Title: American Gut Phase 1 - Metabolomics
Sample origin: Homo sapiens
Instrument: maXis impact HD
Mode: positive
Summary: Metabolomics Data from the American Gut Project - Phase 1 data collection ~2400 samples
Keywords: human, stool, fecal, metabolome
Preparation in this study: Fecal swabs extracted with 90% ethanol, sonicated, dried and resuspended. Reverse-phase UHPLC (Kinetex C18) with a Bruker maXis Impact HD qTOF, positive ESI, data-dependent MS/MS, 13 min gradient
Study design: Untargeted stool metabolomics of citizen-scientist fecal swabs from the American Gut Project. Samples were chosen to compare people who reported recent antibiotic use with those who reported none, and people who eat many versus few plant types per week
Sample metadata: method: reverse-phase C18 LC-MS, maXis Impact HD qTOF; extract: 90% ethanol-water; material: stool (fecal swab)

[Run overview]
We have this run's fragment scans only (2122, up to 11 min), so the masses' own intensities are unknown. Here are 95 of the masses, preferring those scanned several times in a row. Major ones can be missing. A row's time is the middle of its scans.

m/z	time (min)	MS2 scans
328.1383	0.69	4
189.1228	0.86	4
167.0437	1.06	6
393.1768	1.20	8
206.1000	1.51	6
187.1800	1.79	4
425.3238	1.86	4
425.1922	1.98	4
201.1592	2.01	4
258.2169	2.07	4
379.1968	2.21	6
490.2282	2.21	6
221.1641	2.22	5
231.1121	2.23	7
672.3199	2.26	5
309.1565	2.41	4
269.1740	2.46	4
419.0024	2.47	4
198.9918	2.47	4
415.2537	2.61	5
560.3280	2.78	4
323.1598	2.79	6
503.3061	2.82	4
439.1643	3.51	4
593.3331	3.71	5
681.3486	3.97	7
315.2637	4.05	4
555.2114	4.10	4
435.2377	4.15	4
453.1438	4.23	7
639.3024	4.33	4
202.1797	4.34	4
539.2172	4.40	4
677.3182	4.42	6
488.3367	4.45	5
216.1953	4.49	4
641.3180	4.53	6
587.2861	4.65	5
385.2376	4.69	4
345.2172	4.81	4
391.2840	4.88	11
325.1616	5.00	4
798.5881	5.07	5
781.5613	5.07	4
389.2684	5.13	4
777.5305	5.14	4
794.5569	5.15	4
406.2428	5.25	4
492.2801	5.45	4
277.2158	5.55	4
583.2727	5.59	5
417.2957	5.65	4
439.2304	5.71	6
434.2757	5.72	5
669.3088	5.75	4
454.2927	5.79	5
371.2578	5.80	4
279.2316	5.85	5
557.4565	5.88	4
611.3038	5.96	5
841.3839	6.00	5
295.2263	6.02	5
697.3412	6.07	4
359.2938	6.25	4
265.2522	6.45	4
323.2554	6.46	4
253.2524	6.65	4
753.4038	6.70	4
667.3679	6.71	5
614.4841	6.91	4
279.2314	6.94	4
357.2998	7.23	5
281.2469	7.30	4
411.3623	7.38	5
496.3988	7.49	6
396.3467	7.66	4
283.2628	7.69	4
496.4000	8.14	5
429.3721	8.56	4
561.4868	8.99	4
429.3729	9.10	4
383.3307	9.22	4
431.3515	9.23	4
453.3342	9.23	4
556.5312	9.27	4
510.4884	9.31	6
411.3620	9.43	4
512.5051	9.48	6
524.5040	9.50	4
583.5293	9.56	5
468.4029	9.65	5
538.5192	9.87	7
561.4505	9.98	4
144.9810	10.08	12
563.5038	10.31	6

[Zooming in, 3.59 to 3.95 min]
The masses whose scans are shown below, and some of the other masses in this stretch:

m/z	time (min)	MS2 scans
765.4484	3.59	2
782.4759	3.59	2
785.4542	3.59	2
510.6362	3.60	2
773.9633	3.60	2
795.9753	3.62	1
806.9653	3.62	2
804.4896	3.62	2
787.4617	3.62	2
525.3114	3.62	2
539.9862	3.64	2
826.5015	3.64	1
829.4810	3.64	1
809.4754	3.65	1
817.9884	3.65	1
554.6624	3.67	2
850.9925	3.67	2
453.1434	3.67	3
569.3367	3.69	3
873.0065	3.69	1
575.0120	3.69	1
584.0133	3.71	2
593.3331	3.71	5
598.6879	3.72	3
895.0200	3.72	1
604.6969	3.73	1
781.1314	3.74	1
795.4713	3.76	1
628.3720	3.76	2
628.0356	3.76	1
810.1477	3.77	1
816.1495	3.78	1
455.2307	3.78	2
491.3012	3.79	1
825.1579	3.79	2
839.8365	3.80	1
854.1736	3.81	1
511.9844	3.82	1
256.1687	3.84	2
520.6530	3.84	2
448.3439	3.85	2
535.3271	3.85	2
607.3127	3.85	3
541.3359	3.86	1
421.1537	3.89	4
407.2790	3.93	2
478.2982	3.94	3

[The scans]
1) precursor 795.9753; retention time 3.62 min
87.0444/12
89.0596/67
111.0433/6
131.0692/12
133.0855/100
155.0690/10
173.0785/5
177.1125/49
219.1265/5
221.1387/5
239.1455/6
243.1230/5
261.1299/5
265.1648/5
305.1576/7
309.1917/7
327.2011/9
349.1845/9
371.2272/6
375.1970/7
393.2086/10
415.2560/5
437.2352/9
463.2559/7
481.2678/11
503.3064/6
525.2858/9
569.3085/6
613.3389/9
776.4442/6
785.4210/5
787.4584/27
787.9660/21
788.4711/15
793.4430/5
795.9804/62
Small ions: 89.0596 C4H9O2+, 87.0444 C4H7O2+. Possible markers: 89.0596 (polyethylene glycol unit). Formula: undetermined. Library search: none.

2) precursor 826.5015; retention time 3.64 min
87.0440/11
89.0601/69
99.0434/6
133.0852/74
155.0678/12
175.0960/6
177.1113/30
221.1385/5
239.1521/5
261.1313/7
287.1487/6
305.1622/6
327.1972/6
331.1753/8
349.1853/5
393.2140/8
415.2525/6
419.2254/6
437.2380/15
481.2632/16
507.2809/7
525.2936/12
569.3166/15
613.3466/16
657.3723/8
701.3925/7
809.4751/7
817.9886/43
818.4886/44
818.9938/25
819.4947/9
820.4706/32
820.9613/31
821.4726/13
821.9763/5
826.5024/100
Small ions: 89.0601 C4H9O2+, 87.0440 C4H7O2+. Possible markers: 89.0601 (polyethylene glycol unit). Formula: undetermined. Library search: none.

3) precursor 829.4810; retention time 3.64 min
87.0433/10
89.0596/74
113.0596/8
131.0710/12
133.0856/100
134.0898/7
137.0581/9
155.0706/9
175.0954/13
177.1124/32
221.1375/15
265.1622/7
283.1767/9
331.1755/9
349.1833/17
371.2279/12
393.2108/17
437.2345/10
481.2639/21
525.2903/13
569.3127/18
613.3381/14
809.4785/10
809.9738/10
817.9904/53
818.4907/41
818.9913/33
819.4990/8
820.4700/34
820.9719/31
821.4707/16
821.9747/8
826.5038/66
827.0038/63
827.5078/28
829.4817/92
Small ions: 155.0706 C8H11O3+, 89.0596 C4H9O2+, 87.0433 C4H7O2+. Possible markers: 89.0596 (polyethylene glycol unit). Formula: undetermined. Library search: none.

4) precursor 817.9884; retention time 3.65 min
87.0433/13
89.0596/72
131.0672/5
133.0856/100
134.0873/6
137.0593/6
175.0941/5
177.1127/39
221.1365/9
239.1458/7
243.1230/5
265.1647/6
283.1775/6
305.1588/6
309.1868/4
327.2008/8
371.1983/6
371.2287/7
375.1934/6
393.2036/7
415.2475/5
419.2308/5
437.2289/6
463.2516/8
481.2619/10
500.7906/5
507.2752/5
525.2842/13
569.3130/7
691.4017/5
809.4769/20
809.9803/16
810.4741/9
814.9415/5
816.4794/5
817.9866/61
Small ions: 89.0596 C4H9O2+, 87.0433 C4H7O2+. Possible markers: 89.0596 (polyethylene glycol unit). Formula: undetermined. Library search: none.

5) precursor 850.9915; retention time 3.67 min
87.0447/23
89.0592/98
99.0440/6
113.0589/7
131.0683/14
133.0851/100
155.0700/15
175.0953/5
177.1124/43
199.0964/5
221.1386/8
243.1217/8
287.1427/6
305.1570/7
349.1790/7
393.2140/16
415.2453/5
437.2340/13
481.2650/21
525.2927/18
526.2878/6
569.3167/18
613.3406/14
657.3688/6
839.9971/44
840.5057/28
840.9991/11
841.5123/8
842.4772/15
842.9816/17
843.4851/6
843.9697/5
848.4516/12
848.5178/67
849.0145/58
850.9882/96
Small ions: 89.0592 C4H9O2+, 87.0447 C4H7O2+. Possible markers: 89.0592 (polyethylene glycol unit). Formula: undetermined. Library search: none.

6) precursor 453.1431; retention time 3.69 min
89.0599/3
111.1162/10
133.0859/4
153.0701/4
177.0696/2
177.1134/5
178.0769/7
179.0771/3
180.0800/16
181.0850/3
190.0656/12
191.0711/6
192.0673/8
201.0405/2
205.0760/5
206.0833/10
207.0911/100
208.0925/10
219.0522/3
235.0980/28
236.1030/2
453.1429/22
Ion formula C22H22ClN6O3+; adduct and structure open. Confidence 0.93.

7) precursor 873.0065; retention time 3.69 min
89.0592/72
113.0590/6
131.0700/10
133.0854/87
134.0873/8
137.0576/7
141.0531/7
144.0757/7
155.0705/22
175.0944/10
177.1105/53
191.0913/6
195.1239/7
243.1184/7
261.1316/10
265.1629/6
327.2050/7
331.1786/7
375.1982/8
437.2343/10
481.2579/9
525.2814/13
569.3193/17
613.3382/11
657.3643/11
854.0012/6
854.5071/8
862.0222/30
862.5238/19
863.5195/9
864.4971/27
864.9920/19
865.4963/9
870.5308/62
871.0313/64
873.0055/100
Small ions: 155.0705 C8H11O3+, 144.0757 C5H10N3O2+, 89.0592 C4H9O2+. Possible markers: 89.0592 (polyethylene glycol unit). Formula: undetermined. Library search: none.

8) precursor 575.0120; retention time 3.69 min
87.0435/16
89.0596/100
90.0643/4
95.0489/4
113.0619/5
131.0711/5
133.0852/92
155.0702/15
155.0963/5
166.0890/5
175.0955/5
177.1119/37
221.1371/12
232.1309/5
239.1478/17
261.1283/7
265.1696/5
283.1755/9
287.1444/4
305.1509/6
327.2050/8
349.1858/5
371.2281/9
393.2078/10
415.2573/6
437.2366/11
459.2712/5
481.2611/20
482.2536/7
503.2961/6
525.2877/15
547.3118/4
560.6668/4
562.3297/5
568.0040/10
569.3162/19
Small ions: 155.0702 C8H11O3+, 89.0596 C4H9O2+, 87.0435 C4H7O2+. Possible markers: 89.0596 (polyethylene glycol unit). Formula: undetermined. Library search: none.

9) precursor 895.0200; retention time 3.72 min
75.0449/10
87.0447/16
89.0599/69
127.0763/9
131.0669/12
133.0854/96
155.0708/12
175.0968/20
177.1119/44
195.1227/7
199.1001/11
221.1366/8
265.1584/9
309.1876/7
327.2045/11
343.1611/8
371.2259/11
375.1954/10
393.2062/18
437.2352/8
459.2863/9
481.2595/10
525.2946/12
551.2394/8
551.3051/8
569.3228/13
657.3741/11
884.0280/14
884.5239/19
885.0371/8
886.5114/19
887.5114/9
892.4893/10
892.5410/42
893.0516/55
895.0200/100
Small ions: 89.0599 C4H9O2+, 87.0447 C4H7O2+, 75.0449 C3H7O2+. Possible markers: 89.0599 (polyethylene glycol unit). Formula: undetermined. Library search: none.

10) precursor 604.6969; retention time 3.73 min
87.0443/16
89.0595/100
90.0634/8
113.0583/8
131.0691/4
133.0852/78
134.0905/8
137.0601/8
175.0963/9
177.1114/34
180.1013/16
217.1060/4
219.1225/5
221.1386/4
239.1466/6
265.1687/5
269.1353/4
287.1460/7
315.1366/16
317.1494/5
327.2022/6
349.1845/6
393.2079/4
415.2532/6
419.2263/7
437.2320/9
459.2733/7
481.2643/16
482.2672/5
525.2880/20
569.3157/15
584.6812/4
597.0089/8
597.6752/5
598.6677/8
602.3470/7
Small ions: 89.0595 C4H9O2+, 87.0443 C4H7O2+. Possible markers: 89.0595 (polyethylene glycol unit). Formula: undetermined. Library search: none.

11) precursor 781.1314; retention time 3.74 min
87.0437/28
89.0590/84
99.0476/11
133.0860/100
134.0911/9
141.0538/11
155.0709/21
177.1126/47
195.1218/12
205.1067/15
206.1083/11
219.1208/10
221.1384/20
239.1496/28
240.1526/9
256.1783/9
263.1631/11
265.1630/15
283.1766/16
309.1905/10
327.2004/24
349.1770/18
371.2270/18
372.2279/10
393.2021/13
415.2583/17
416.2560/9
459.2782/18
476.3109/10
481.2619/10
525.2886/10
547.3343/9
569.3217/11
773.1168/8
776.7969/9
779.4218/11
Small ions: 133.0860 C6H13O3+, 89.0590 C4H9O2+, 87.0437 C4H7O2+. Possible markers: 133.0860 (polyethylene glycol unit), 89.0590 (polyethylene glycol unit). Formula: undetermined. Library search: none.

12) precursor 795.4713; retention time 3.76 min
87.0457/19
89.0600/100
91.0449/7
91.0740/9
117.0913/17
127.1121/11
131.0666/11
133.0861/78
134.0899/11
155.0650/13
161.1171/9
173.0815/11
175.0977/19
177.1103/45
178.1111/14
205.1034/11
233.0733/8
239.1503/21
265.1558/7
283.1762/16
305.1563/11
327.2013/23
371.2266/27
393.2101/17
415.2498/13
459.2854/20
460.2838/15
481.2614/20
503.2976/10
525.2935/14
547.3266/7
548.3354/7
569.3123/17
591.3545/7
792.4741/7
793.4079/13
Small ions: 133.0861 C6H13O3+, 127.1121 C8H15O+, 117.0913 C6H13O2+, 91.0740 C4H11O2+, 89.0600 C4H9O2+. Possible markers: 133.0861 (polyethylene glycol unit), 89.0600 (polyethylene glycol unit). Formula: undetermined. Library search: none.

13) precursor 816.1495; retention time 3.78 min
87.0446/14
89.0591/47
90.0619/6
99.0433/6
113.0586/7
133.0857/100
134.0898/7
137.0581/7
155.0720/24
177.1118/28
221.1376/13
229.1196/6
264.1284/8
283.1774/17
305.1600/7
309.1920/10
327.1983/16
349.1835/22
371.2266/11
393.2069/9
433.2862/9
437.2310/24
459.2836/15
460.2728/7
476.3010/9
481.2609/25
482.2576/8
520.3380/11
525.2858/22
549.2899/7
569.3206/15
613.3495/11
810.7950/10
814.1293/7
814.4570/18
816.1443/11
Small ions: 89.0591 C4H9O2+, 87.0446 C4H7O2+. Possible markers: 89.0591 (polyethylene glycol unit). Formula: undetermined. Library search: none.

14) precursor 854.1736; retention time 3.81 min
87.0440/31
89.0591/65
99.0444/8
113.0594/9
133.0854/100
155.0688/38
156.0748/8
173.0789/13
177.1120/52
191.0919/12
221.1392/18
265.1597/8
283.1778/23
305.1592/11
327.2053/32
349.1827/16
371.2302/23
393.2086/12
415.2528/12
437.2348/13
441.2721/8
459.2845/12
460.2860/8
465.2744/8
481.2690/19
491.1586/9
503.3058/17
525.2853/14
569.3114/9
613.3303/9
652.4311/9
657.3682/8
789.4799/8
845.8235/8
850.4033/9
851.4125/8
Small ions: 99.0444 C5H7O2+, 89.0591 C4H9O2+, 87.0440 C4H7O2+. Possible markers: 89.0591 (polyethylene glycol unit). Formula: undetermined. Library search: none.

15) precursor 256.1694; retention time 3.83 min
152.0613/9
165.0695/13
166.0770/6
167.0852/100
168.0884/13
Ion formula C17H22NO+; adduct and structure open. Confidence 1.00. Likely class: Benzene and substituted derivatives.

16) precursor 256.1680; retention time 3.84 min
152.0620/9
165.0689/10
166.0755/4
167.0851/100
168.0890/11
Ion formula C17H22NO+; adduct and structure open. Confidence 1.00. Likely class: Benzene and substituted derivatives.

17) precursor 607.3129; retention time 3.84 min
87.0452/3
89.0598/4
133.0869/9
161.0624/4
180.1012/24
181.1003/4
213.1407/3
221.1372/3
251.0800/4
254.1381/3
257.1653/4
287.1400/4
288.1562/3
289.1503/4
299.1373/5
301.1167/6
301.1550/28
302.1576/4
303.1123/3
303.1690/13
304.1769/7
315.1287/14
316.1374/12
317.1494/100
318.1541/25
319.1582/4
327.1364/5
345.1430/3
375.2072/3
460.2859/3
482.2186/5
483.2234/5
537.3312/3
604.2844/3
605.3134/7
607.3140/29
C33H43N4O7+; most likely C33H42N4O7 as [M+H]+. No structure assigned. Confidence 0.94. Likely class: Tetrapyrroles and derivatives.
Possible structures for C33H42N4O7 [M+H]+ (probability):
- C=CC1=C(C)C(Cc2[nH]c(Cc3[nH]c(C=C4NC(=O)C(C)C4CC)c(C)c3CCC(=O)O)c(CC(O)C(=O)O)c2C)NC1=O 8%
- C=CC1=C(C)C(Cc2[nH]c(Cc3[nH]c(C=C4NC(=O)C(C)C4CCO)c(C)c3CCC(=O)O)c(CCC(=O)O)c2C)NC1=O 4%
- C=CC1=C(C)C(Cc2[nH]c(Cc3[nH]c(C=C4NC(=O)C(C)C4C(C)O)c(C)c3CCC(=O)O)c(CCC(=O)O)c2C)NC1=O 4%
- CC=C1C(=O)NC(Cc2[nH]c(Cc3[nH]c(C=C4NC(=O)C(C)C4CC)c(C)c3CCC(=O)O)c(CCC(=O)O)c2C)C1=CO 3%
- not listed 81%

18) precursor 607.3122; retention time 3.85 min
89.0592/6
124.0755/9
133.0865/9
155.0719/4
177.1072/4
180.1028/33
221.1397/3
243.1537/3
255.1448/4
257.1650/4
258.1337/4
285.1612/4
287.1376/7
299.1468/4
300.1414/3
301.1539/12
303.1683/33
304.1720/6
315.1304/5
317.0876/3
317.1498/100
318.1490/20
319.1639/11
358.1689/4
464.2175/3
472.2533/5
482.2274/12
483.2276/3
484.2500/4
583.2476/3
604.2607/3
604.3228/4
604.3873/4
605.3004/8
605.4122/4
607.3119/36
C33H43N4O7+; most likely C33H42N4O7 as [M+H]+. No structure assigned. Confidence 0.93. Likely class: Tetrapyrroles and derivatives.
Possible structures for C33H42N4O7 [M+H]+ (probability):
- C=CC1=C(C)C(Cc2[nH]c(Cc3[nH]c(C=C4NC(=O)C(C)C4CC)c(C)c3CCC(=O)O)c(CC(O)C(=O)O)c2C)NC1=O 8%
- C=CC1=C(C)C(Cc2[nH]c(Cc3[nH]c(C=C4NC(=O)C(C)C4CCO)c(C)c3CCC(=O)O)c(CCC(=O)O)c2C)NC1=O 4%
- C=CC1=C(C)C(Cc2[nH]c(Cc3[nH]c(C=C4NC(=O)C(C)C4C(C)O)c(C)c3CCC(=O)O)c(CCC(=O)O)c2C)NC1=O 4%
- CC=C1C(=O)NC(Cc2[nH]c(Cc3[nH]c(C=C4NC(=O)C(C)C4CC)c(C)c3CCC(=O)O)c(CCC(=O)O)c2C)C1=CO 3%
- not listed 81%

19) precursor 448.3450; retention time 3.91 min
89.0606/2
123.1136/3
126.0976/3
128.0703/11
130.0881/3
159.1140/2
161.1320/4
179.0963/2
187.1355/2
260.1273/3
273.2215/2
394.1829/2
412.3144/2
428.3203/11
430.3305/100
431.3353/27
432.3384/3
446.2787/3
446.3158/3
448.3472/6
Ion formula C27H46NO4+; adduct and structure open. Confidence 1.00. Likely class: Steroids and steroid derivatives.

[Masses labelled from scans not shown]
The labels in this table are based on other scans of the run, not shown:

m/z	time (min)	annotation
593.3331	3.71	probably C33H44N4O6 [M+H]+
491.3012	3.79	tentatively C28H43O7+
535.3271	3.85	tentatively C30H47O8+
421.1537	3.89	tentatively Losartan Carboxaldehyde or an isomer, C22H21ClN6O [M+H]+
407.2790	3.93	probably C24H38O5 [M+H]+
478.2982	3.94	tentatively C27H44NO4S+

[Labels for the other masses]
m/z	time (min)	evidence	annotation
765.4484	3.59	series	probably a PEG-type polymer or detergent, one of a series with steps of C2H4O
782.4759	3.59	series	probably a PEG-type polymer or detergent, one of a series with steps of C2H4O
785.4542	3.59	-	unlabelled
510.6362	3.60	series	probably a PEG-type polymer or detergent, one of a series with steps of C2H4O
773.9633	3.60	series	probably a PEG-type polymer or detergent, one of a series with steps of C2H4O
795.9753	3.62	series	probably a PEG-type polymer or detergent, one of a series with steps of C2H4O
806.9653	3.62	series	probably a PEG-type polymer or detergent, one of a series with steps of C2H4O
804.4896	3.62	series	probably a PEG-type polymer or detergent, one of a series with steps of C2H4O
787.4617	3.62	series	probably a PEG-type polymer or detergent, one of a series with steps of C2H4O
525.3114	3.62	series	probably a PEG-type polymer or detergent, one of a series with steps of C2H4O
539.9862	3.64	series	probably a PEG-type polymer or detergent, one of a series with steps of C2H4O
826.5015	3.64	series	probably a PEG-type polymer or detergent, one of a series with steps of C2H4O
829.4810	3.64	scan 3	unlabelled
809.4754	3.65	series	probably a PEG-type polymer or detergent, one of a series with steps of C2H4O
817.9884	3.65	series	probably a PEG-type polymer or detergent, one of a series with steps of C2H4O
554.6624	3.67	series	probably a PEG-type polymer or detergent, one of a series with steps of C2H4O
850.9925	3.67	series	probably a PEG-type polymer or detergent, one of a series with steps of C2H4O
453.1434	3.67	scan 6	C22H22ClN6O3+
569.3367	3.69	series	probably a PEG-type polymer or detergent, one of a series with steps of C2H4O
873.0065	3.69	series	probably a PEG-type polymer or detergent, one of a series with steps of C2H4O
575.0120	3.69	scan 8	unlabelled
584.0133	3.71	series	probably a PEG-type polymer or detergent, one of a series with steps of C2H4O
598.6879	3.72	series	probably a PEG-type polymer or detergent, one of a series with steps of C2H4O
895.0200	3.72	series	probably a PEG-type polymer or detergent, one of a series with steps of C2H4O
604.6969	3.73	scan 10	unlabelled
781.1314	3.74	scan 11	unlabelled
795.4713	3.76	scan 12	unlabelled
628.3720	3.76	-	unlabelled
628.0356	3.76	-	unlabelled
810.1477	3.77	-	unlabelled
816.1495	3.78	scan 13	unlabelled
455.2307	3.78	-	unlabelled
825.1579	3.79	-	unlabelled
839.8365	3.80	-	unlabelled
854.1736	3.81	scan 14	unlabelled
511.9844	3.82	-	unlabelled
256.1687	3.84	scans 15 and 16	C17H22NO+
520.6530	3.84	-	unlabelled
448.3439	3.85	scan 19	C27H46NO4+
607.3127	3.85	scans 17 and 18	probably C33H42N4O7 [M+H]+
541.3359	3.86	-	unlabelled